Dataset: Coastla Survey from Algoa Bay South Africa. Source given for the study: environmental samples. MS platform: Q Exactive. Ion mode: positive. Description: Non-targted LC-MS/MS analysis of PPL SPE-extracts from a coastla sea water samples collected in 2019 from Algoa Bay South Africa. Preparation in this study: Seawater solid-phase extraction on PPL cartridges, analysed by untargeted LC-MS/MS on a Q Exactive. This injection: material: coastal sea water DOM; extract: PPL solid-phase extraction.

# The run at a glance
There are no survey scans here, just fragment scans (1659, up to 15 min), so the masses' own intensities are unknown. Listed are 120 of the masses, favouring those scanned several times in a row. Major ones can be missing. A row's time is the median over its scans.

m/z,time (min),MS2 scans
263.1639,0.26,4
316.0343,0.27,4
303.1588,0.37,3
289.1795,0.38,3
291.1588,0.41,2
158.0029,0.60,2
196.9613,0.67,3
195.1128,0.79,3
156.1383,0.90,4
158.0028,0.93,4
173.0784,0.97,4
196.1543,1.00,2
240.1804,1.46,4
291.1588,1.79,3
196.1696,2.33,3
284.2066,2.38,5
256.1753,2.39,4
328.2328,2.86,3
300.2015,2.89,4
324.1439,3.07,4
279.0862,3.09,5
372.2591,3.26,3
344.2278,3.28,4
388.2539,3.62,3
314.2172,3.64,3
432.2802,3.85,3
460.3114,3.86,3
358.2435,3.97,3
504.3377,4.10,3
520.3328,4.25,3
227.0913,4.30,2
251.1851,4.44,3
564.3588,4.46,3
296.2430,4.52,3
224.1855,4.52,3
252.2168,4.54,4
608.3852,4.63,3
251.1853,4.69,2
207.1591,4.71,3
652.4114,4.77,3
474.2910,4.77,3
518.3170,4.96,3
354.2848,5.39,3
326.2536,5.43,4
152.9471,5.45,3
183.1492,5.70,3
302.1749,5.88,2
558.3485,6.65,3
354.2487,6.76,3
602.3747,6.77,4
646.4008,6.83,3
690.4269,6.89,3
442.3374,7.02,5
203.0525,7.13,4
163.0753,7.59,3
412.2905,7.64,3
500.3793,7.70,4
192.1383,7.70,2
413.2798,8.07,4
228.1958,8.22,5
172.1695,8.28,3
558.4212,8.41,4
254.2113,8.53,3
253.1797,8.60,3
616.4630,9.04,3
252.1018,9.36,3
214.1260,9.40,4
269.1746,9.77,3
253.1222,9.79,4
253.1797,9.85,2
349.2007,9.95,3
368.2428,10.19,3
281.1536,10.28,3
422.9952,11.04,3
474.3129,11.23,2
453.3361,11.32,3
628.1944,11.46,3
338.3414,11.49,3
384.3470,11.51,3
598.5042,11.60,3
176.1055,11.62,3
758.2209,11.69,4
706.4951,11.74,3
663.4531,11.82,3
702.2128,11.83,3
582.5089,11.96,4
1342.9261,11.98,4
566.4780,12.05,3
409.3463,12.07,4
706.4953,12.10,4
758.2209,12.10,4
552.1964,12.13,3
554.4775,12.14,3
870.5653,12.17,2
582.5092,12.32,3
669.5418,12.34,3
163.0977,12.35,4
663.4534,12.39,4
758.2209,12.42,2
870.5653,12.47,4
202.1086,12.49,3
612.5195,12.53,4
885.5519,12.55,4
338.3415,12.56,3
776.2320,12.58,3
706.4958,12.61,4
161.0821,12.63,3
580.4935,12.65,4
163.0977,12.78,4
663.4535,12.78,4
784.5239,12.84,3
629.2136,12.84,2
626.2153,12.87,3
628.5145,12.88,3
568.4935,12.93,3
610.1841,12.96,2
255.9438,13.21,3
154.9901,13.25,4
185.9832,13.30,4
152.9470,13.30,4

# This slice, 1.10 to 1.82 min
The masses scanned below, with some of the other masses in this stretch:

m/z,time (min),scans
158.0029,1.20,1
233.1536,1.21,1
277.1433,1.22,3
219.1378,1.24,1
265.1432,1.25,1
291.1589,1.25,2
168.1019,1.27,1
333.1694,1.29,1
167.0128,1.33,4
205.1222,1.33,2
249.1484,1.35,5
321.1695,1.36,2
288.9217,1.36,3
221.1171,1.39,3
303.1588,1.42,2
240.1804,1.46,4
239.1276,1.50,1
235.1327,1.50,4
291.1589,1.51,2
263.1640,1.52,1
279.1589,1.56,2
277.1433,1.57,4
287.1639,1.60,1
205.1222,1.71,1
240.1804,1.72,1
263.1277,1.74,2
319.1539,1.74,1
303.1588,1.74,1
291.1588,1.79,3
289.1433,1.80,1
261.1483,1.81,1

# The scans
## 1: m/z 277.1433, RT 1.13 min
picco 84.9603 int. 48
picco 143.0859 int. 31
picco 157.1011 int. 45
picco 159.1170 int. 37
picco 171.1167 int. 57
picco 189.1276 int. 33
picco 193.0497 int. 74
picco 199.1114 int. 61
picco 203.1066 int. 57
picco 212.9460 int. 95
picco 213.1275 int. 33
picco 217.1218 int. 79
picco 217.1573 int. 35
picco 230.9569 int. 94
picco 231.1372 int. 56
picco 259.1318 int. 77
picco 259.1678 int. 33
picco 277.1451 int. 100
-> The ion is C16H21O4+.
Annotated peaks:
  m/z 143.0859 C11H11+
  m/z 157.1011 C12H13+
  m/z 159.1170 C12H15+
  m/z 171.1167 C13H15+
  m/z 189.1276 C13H17O+ loss of C3H4O3
  m/z 193.0497 C10H9O4+ loss of C6H12
  m/z 199.1114 C14H15O+ loss of C2H6O3
  m/z 203.1066 C13H15O2+ loss of C3H6O2
  m/z 213.1275 C15H17O+ loss of CH2O2 + H2O
  m/z 277.1451 precursor

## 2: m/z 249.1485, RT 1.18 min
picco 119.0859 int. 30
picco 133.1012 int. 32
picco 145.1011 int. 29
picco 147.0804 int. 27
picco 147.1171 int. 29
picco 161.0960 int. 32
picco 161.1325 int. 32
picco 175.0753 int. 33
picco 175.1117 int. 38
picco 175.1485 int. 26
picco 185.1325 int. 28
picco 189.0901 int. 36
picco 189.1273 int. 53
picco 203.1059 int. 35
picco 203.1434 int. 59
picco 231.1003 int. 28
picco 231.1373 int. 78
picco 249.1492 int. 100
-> Ion C15H21O3+, likely [M+H]+ of C15H20O3; structure open. Likely class: Prenol lipids.
Annotated peaks:
  m/z 119.0859 C9H11+
  m/z 133.1012 C10H13+
  m/z 145.1011 C11H13+
  m/z 147.0804 C10H11O+
  m/z 147.1171 C11H15+
  m/z 161.0960 C11H13O+ loss of C4H8O2
  m/z 161.1325 C12H17+ loss of C3H4O3
  m/z 175.0753 C11H11O2+ loss of C4H10O
  m/z 175.1117 C12H15O+ loss of C3H6O2
  m/z 175.1485 C13H19+ loss of C2H2O3
  m/z 185.1325 C14H17+ loss of CH2O2 + H2O
  m/z 189.1273 C13H17O+ loss of C2H4O2
  m/z 203.1434 C14H19O+ loss of CH2O2
  m/z 249.1492 precursor

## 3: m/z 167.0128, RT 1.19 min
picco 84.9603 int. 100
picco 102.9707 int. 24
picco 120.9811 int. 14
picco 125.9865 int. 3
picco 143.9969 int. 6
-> Likely inorganic or metal-containing ion.

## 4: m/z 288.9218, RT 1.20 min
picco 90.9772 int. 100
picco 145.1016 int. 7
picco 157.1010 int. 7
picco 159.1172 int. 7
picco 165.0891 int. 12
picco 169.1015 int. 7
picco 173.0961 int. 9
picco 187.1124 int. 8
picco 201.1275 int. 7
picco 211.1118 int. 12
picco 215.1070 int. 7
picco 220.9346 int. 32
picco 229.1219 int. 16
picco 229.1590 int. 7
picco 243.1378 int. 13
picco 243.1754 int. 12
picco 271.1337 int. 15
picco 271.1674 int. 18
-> Likely inorganic or metal-containing ion. A better scan would help confirm this.

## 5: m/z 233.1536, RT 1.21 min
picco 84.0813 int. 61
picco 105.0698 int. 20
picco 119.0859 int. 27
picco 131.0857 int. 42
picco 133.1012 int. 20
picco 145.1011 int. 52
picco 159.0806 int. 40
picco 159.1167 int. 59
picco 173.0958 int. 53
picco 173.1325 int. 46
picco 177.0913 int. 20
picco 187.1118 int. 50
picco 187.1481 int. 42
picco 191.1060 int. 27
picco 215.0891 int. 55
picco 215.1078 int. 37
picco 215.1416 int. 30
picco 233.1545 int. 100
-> Neutral losses: CH2O2 to 187.1481, C2H6O to 187.1118, C4H8 to 177.0913, C2H4O2 to 173.1325. Low-mass fragments fit 173.1325 C13H17+, 159.1167 C12H15+, 145.1011 C11H13+, 133.1012 C10H13+, 131.0857 C10H11+, 119.0859 C9H11+, 105.0698 C8H9+, 84.0813 C5H10N+. Possible markers: 84.0813 (lysine or pipecolate immonium).

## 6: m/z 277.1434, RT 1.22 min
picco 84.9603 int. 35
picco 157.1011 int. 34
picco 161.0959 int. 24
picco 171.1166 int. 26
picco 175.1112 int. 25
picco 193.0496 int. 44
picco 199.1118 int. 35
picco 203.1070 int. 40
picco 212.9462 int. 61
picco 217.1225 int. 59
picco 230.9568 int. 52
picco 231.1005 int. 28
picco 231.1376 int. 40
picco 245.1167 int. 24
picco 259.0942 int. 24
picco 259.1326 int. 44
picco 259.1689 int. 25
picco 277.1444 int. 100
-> The ion is C16H21O4+.
Annotated peaks:
  m/z 157.1011 C12H13+
  m/z 161.0959 C11H13O+
  m/z 171.1166 C13H15+
  m/z 175.1112 C12H15O+
  m/z 193.0496 C10H9O4+ loss of C6H12
  m/z 199.1118 C14H15O+ loss of C2H6O3
  m/z 203.1070 C13H15O2+ loss of C3H6O2
  m/z 217.1225 C14H17O2+ loss of C2H4O2
  m/z 231.1376 C15H19O2+ loss of CH2O2
  m/z 259.1326 C16H19O3+ loss of H2O
  m/z 277.1444 precursor

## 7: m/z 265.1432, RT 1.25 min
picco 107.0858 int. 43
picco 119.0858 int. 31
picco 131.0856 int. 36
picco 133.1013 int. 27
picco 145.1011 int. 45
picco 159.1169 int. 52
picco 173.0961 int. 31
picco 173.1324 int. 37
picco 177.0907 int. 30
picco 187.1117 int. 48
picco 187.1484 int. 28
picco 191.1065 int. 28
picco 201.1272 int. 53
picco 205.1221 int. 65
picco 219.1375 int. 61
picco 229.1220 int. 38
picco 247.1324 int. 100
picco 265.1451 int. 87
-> The ion is C15H21O4+.
Annotated peaks:
  m/z 107.0858 C8H11+
  m/z 119.0858 C9H11+
  m/z 131.0856 C10H11+
  m/z 133.1013 C10H13+
  m/z 145.1011 C11H13+
  m/z 159.1169 C12H15+
  m/z 173.0961 C12H13O+ loss of C3H8O3
  m/z 173.1324 C13H17+ loss of C2H4O4
  m/z 177.0907 C11H13O2+ loss of C4H8O2
  m/z 187.1117 C13H15O+ loss of C2H6O3
  m/z 187.1484 C14H19+ loss of CH2O4
  m/z 191.1065 C12H15O2+ loss of C3H6O2
  m/z 201.1272 C14H17O+ loss of CH2O2 + H2O
  m/z 205.1221 C13H17O2+ loss of C2H4O2
  m/z 229.1220 C15H17O2+ loss of 2 H2O
  m/z 265.1451 precursor

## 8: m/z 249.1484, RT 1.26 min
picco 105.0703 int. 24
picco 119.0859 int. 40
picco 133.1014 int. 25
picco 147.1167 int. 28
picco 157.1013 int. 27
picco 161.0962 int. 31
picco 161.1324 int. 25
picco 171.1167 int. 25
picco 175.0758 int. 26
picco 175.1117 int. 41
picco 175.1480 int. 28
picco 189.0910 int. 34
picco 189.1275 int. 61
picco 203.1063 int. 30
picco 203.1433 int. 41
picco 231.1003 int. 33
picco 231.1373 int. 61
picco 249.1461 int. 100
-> Neutral losses: CH2O2 to 203.1433, C2H6O to 203.1063, C2H4O2 to 189.1275, C2H2O3 to 175.1480. Low-mass fragments fit 171.1167 C13H15+, 161.1324 C12H17+, 157.1013 C12H13+, 147.1167 C11H15+, 133.1014 C10H13+, 119.0859 C9H11+, 105.0703 C8H9+.

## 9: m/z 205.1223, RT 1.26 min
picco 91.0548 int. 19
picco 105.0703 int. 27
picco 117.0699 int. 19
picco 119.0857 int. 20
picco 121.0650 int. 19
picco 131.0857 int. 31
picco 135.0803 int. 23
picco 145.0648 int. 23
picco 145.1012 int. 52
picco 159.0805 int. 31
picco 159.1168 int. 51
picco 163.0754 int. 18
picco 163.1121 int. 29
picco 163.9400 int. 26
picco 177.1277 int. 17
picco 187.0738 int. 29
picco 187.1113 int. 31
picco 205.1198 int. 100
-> Neutral losses: H2O to 187.1113, CH2O2 to 159.1168, C2H6O to 159.0805, C2H4O2 to 145.1012. Low-mass fragments fit 163.1121 C11H15O+, 159.1168 C12H15+, 145.1012 C11H13+, 135.0803 C9H11O+, 131.0857 C10H11+, 121.0650 C8H9O+, 119.0857 C9H11+, 117.0699 C9H9+, 105.0703 C8H9+, 91.0548 C7H7+. Possible markers: 91.0548 (benzyl or tropylium).

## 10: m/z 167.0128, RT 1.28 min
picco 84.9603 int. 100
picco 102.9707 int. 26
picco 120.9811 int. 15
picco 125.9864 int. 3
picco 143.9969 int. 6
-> Likely inorganic or metal-containing ion.

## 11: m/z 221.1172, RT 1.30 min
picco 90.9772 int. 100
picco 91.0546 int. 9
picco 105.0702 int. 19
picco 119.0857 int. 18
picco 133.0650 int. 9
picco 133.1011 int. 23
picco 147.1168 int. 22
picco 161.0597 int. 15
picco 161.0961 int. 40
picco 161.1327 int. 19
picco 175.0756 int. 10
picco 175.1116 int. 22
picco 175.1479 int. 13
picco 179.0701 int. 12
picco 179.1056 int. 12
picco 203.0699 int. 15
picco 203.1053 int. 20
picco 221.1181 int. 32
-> The ion is C13H17O3+.
Annotated peaks:
  m/z 91.0546 C7H7+
  m/z 105.0702 C8H9+
  m/z 119.0857 C9H11+
  m/z 133.0650 C9H9O+ loss of C4H8O2
  m/z 133.1011 C10H13+ loss of C3H4O3
  m/z 147.1168 C11H15+ loss of C2H2O3
  m/z 161.0597 C10H9O2+ loss of C3H8O
  m/z 161.0961 C11H13O+ loss of C2H4O2
  m/z 175.0756 C11H11O2+ loss of C2H6O
  m/z 175.1116 C12H15O+ loss of CH2O2
  m/z 179.0701 C10H11O3+ loss of C3H6
  m/z 221.1181 precursor

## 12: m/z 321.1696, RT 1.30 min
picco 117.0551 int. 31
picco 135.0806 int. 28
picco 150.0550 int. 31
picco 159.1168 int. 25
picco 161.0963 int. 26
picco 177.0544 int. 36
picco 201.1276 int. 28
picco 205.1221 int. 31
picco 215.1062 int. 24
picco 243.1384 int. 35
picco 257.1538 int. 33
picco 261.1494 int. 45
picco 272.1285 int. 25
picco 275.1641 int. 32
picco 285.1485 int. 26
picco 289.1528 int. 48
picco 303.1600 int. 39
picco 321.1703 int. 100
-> Ion C18H25O5+, likely [M+H]+ of C18H24O5; structure open.
Annotated peaks:
  m/z 117.0551 C5H9O3+
  m/z 135.0806 C9H11O+
  m/z 159.1168 C12H15+
  m/z 161.0963 C11H13O+
  m/z 177.0544 C10H9O3+
  m/z 201.1276 C14H17O+
  m/z 205.1221 C13H17O2+
  m/z 215.1062 C14H15O2+
  m/z 243.1384 C16H19O2+ loss of C2H6O3
  m/z 257.1538 C17H21O2+ loss of CH2O2 + H2O
  m/z 261.1494 C16H21O3+ loss of C2H4O2
  m/z 275.1641 C17H23O3+ loss of CH2O2
  m/z 285.1485 C18H21O3+ loss of 2 H2O
  m/z 303.1600 C18H23O4+ loss of H2O
  m/z 321.1703 precursor

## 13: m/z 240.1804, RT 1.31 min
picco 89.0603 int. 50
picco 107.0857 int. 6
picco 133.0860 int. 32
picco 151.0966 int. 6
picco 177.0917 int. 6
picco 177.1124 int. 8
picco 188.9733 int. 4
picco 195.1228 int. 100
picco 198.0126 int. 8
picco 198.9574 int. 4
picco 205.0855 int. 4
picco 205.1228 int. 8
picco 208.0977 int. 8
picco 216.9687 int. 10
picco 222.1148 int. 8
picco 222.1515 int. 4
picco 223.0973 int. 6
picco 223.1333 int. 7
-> Tentative composition C10H26NO5+.
Annotated peaks:
  m/z 89.0603 C4H9O2+
  m/z 107.0857 C8H11+
  m/z 151.0966 C6H15O4+ loss of C4H11NO
  m/z 177.1124 C8H17O4+
  m/z 195.1228 C8H19O5+ loss of C2H7N

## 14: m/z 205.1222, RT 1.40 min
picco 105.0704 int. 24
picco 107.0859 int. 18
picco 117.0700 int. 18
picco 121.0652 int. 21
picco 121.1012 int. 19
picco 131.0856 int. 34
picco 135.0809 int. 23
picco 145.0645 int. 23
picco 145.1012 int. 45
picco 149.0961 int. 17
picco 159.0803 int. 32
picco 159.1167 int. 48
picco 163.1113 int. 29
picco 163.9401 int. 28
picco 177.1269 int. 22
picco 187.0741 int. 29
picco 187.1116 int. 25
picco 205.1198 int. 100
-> Neutral losses: C2H2O to 163.1113, CH2O2 to 159.1167, C2H6O to 159.0803, C2H4O2 to 145.1012. Candidate ion formulas, none certain: C13H17O2+ 0.92. If C13H17O2+: peaks explained: 187.1116 C13H15O+, 177.1269 C12H17O+, 163.1113 C11H15O+, 159.1167 C12H15+, 159.0803 C11H11O+, 149.0961 C10H13O+, 145.1012 C11H13+, 145.0645 C10H9O+, 135.0809 C9H11O+, 131.0856 C10H11+, 121.1012 C9H13+, 121.0652 C8H9O+, 117.0700 C9H9+, 107.0859 C8H11+, 105.0704 C8H9+.

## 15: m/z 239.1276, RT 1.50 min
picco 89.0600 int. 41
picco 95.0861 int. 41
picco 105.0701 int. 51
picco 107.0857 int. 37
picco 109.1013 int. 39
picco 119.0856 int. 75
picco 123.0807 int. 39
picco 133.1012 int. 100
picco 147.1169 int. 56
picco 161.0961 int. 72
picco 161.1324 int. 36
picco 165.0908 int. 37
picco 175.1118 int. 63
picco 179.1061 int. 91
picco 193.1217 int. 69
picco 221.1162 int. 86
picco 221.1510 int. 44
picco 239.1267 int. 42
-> Ion C13H19O4+, likely [M+H]+ of C13H18O4; structure open.
Annotated peaks:
  m/z 89.0600 C4H9O2+
  m/z 95.0861 C7H11+
  m/z 105.0701 C8H9+
  m/z 107.0857 C8H11+
  m/z 109.1013 C8H13+
  m/z 119.0856 C9H11+
  m/z 123.0807 C8H11O+
  m/z 133.1012 C10H13+
  m/z 147.1169 C11H15+ loss of C2H4O4
  m/z 161.0961 C11H13O+ loss of C2H6O3
  m/z 161.1324 C12H17+ loss of CH2O4
  m/z 165.0908 C10H13O2+ loss of C3H6O2
  m/z 175.1118 C12H15O+ loss of CH2O2 + H2O
  m/z 179.1061 C11H15O2+ loss of C2H4O2
  m/z 239.1267 precursor

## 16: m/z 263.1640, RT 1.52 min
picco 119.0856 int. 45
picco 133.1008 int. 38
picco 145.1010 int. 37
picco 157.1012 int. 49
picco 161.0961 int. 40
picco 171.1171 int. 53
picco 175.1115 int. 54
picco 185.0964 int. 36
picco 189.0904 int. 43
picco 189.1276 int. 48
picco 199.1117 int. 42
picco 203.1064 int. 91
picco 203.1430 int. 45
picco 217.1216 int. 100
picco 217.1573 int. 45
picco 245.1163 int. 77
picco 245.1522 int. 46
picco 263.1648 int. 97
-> The ion is C16H23O3+.
Annotated peaks:
  m/z 119.0856 C9H11+
  m/z 133.1008 C10H13+
  m/z 145.1010 C11H13+
  m/z 157.1012 C12H13+
  m/z 161.0961 C11H13O+
  m/z 171.1171 C13H15+ loss of C3H8O3
  m/z 175.1115 C12H15O+ loss of C4H8O2
  m/z 185.0964 C13H13O+
  m/z 189.1276 C13H17O+ loss of C3H6O2
  m/z 199.1117 C14H15O+
  m/z 203.1064 C13H15O2+ loss of C3H8O
  m/z 203.1430 C14H19O+ loss of C2H4O2
  m/z 263.1648 precursor

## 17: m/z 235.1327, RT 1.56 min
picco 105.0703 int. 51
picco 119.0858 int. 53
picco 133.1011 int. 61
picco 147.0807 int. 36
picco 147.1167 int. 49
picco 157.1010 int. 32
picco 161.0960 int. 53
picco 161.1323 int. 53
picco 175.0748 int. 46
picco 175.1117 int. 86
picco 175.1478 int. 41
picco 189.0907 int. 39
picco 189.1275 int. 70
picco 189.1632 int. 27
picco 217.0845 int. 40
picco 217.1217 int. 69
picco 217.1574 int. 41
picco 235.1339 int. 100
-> The ion is C14H19O3+.
Annotated peaks:
  m/z 105.0703 C8H9+
  m/z 119.0858 C9H11+
  m/z 133.1011 C10H13+
  m/z 147.0807 C10H11O+ loss of C4H8O2
  m/z 147.1167 C11H15+ loss of C3H4O3
  m/z 157.1010 C12H13+ loss of C2H6O3
  m/z 161.0960 C11H13O+ loss of C3H6O2
  m/z 161.1323 C12H17+ loss of C2H2O3
  m/z 175.1117 C12H15O+ loss of C2H4O2
  m/z 189.0907 C12H13O2+ loss of C2H6O
  m/z 189.1275 C13H17O+ loss of CH2O2
  m/z 235.1339 precursor

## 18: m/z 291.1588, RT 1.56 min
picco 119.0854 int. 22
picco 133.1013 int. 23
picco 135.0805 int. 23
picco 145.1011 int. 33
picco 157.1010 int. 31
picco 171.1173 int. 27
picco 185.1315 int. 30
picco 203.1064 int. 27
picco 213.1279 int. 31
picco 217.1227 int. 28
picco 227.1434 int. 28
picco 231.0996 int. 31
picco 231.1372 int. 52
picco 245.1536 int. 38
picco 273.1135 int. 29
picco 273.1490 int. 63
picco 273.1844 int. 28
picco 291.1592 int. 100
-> The ion is C17H23O4+.
Annotated peaks:
  m/z 119.0854 C9H11+
  m/z 133.1013 C10H13+
  m/z 135.0805 C9H11O+
  m/z 145.1011 C11H13+
  m/z 157.1010 C12H13+
  m/z 171.1173 C13H15+
  m/z 203.1064 C13H15O2+ loss of C4H8O2
  m/z 213.1279 C15H17O+ loss of C2H6O3
  m/z 217.1227 C14H17O2+ loss of C3H6O2
  m/z 227.1434 C16H19O+ loss of CH2O2 + H2O
  m/z 245.1536 C16H21O2+ loss of CH2O2
  m/z 273.1490 C17H21O3+ loss of H2O
  m/z 291.1592 precursor

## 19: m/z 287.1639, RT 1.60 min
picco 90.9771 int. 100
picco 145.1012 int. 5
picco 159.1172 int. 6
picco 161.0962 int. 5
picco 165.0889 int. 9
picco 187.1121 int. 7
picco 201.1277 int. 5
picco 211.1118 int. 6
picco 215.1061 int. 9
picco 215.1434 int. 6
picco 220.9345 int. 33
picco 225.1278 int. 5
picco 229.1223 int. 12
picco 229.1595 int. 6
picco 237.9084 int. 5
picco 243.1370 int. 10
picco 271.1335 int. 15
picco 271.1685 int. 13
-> Tentative composition C18H23O3+. Some main peaks are unassigned, so the spectrum may be mixed.

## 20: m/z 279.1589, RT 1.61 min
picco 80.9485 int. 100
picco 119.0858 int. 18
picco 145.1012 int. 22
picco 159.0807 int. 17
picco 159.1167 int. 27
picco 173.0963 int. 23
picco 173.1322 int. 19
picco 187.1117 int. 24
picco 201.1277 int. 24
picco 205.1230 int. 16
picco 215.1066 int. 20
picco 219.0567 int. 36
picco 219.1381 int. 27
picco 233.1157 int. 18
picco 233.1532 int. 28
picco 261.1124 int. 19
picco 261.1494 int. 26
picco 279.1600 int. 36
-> Ion C16H23O4+, likely [M+H]+ of C16H22O4; structure open.
Annotated peaks:
  m/z 119.0858 C9H11+
  m/z 145.1012 C11H13+
  m/z 159.0807 C11H11O+
  m/z 159.1167 C12H15+
  m/z 173.0963 C12H13O+
  m/z 173.1322 C13H17+
  m/z 187.1117 C13H15O+ loss of C3H8O3
  m/z 201.1277 C14H17O+ loss of C2H6O3
  m/z 205.1230 C13H17O2+ loss of C3H6O2
  m/z 215.1066 C14H15O2+
  m/z 219.1381 C14H19O2+ loss of C2H4O2
  m/z 233.1532 C15H21O2+ loss of CH2O2
  m/z 261.1494 C16H21O3+ loss of H2O
  m/z 279.1600 precursor

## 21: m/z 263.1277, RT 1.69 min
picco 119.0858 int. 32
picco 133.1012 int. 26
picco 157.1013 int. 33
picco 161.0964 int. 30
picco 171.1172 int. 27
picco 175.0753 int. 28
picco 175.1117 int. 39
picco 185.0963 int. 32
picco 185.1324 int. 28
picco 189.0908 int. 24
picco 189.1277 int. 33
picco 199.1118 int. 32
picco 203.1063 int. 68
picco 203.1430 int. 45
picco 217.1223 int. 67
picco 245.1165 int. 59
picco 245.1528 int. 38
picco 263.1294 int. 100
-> The ion is C15H19O4+.
Annotated peaks:
  m/z 119.0858 C9H11+
  m/z 133.1012 C10H13+
  m/z 157.1013 C12H13+
  m/z 161.0964 C11H13O+
  m/z 171.1172 C13H15+ loss of C2H4O4
  m/z 175.0753 C11H11O2+ loss of C4H8O2
  m/z 175.1117 C12H15O+ loss of C3H4O3
  m/z 185.0963 C13H13O+ loss of C2H6O3
  m/z 185.1324 C14H17+ loss of CH2O4
  m/z 189.0908 C12H13O2+ loss of C3H6O2
  m/z 189.1277 C13H17O+ loss of C2H2O3
  m/z 199.1118 C14H15O+ loss of CH2O2 + H2O
  m/z 203.1063 C13H15O2+ loss of C2H4O2
  m/z 217.1223 C14H17O2+ loss of CH2O2
  m/z 263.1294 precursor

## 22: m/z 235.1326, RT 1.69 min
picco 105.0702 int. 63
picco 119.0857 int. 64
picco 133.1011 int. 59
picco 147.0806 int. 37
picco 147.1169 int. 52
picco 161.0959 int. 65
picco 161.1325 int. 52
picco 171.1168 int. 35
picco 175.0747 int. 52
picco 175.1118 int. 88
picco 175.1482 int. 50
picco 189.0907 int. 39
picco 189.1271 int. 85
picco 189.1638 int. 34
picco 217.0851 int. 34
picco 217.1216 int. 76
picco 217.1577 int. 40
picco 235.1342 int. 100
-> Neutral losses: H2O to 217.1216, CH2O2 to 189.1271, C2H4O2 to 175.1118, C2H2O3 to 161.1325. Low-mass fragments fit 171.1168 C13H15+, 161.1325 C12H17+, 147.1169 C11H15+, 133.1011 C10H13+, 119.0857 C9H11+, 105.0702 C8H9+.

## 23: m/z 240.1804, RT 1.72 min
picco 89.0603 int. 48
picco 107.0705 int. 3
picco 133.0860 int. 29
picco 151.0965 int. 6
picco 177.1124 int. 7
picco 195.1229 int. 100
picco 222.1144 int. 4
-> Ion C10H26NO5+, likely [M+NH4]+ of C10H22O5; structure open. Likely class: Organooxygen compounds.
Annotated peaks:
  m/z 89.0603 C4H9O2+
  m/z 151.0965 C6H15O4+ loss of C4H11NO
  m/z 177.1124 C8H17O4+
  m/z 195.1229 C8H19O5+ loss of C2H7N
Candidates for C10H22O5 [M+NH4]+, with the chance of each:
  3,6,9,12-Tetraoxatetradecan-1-ol, CCOCCOCCOCCOCCO (43%)
  none of these (57%)

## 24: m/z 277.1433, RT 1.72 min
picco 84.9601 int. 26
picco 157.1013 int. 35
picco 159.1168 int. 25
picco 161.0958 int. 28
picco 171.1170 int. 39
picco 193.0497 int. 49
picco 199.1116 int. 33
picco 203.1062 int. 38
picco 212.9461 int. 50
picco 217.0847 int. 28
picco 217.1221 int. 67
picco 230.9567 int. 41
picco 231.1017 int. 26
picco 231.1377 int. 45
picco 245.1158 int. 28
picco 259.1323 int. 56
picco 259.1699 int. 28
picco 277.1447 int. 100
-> The ion is C16H21O4+.
Annotated peaks:
  m/z 157.1013 C12H13+
  m/z 159.1168 C12H15+
  m/z 161.0958 C11H13O+
  m/z 171.1170 C13H15+
  m/z 193.0497 C10H9O4+ loss of C6H12
  m/z 199.1116 C14H15O+ loss of C2H6O3
  m/z 203.1062 C13H15O2+ loss of C3H6O2
  m/z 217.1221 C14H17O2+ loss of C2H4O2
  m/z 231.1017 C14H15O3+ loss of C2H6O
  m/z 231.1377 C15H19O2+ loss of CH2O2
  m/z 277.1447 precursor

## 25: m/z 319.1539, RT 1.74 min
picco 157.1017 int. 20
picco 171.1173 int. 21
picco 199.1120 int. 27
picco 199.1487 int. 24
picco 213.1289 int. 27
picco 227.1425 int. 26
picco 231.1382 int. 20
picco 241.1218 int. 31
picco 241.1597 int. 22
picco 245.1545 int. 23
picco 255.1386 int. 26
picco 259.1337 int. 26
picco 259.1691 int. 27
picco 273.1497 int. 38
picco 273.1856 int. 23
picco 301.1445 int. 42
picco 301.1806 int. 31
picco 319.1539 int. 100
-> The ion is C18H23O5+.
Annotated peaks:
  m/z 157.1017 C12H13+
  m/z 171.1173 C13H15+
  m/z 199.1120 C14H15O+
  m/z 199.1487 C15H19+
  m/z 213.1289 C15H17O+
  m/z 231.1382 C15H19O2+ loss of C3H4O3
  m/z 241.1597 C17H21O+ loss of CH2O4
  m/z 245.1545 C16H21O2+ loss of C2H2O3
  m/z 255.1386 C17H19O2+ loss of CH2O2 + H2O
  m/z 259.1337 C16H19O3+ loss of C2H4O2
  m/z 273.1497 C17H21O3+ loss of CH2O2
  m/z 301.1445 C18H21O4+ loss of H2O
  m/z 319.1539 precursor

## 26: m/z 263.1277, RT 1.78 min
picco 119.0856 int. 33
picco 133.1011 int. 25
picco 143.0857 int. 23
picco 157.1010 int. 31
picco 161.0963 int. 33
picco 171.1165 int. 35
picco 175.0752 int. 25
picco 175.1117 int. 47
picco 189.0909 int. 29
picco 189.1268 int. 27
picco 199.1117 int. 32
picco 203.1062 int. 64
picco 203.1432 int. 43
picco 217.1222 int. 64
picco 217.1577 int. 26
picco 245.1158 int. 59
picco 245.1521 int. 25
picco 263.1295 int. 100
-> The ion is C15H19O4+.
Annotated peaks:
  m/z 119.0856 C9H11+
  m/z 133.1011 C10H13+
  m/z 143.0857 C11H11+
  m/z 157.1010 C12H13+
  m/z 161.0963 C11H13O+
  m/z 171.1165 C13H15+ loss of C2H4O4
  m/z 175.0752 C11H11O2+ loss of C4H8O2
  m/z 175.1117 C12H15O+ loss of C3H4O3
  m/z 189.0909 C12H13O2+ loss of C3H6O2
  m/z 199.1117 C14H15O+ loss of CH2O2 + H2O
  m/z 203.1062 C13H15O2+ loss of C2H4O2
  m/z 217.1222 C14H17O2+ loss of CH2O2
  m/z 263.1295 precursor

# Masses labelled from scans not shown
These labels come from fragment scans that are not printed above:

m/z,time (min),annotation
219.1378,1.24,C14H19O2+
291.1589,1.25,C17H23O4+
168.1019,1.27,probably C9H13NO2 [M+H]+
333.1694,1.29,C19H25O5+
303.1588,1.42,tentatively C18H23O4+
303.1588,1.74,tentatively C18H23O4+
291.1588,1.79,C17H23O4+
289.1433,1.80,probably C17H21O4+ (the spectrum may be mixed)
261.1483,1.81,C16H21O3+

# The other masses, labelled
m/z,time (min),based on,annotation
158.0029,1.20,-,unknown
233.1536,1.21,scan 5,unknown
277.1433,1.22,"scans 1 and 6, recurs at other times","C16H21O4+ (perhaps background, or a peak's tail)"
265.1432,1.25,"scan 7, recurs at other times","C15H21O4+ (perhaps background, or a peak's tail)"
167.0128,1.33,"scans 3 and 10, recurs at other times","probably an inorganic or metal-containing ion (perhaps background, or a peak's tail)"
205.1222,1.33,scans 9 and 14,unknown
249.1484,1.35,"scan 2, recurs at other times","probably C15H20O3 [M+H]+ (perhaps background, or a peak's tail)"
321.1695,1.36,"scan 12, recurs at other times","probably C18H24O5 [M+H]+ (perhaps background, or a peak's tail)"
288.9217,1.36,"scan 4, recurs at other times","probably an inorganic or metal-containing ion (perhaps background, or a peak's tail)"
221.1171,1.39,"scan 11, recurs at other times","C13H17O3+ (perhaps background, or a peak's tail)"
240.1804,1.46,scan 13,tentatively C10H26NO5+
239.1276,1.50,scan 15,probably C13H18O4 [M+H]+
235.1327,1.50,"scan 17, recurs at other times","C14H19O3+ (perhaps background, or a peak's tail)"
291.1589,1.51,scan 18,C17H23O4+
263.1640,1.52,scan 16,C16H23O3+
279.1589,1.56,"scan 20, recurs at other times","probably C16H22O4 [M+H]+ (perhaps background, or a peak's tail)"
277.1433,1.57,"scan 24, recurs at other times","C16H21O4+ (perhaps background, or a peak's tail)"
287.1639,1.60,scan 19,tentatively C18H23O3+ (the spectrum may be mixed)
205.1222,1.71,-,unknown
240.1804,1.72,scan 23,probably C10H22O5 [M+NH4]+
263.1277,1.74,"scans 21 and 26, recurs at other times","C15H19O4+ (perhaps background, or a peak's tail)"
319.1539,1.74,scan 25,C18H23O5+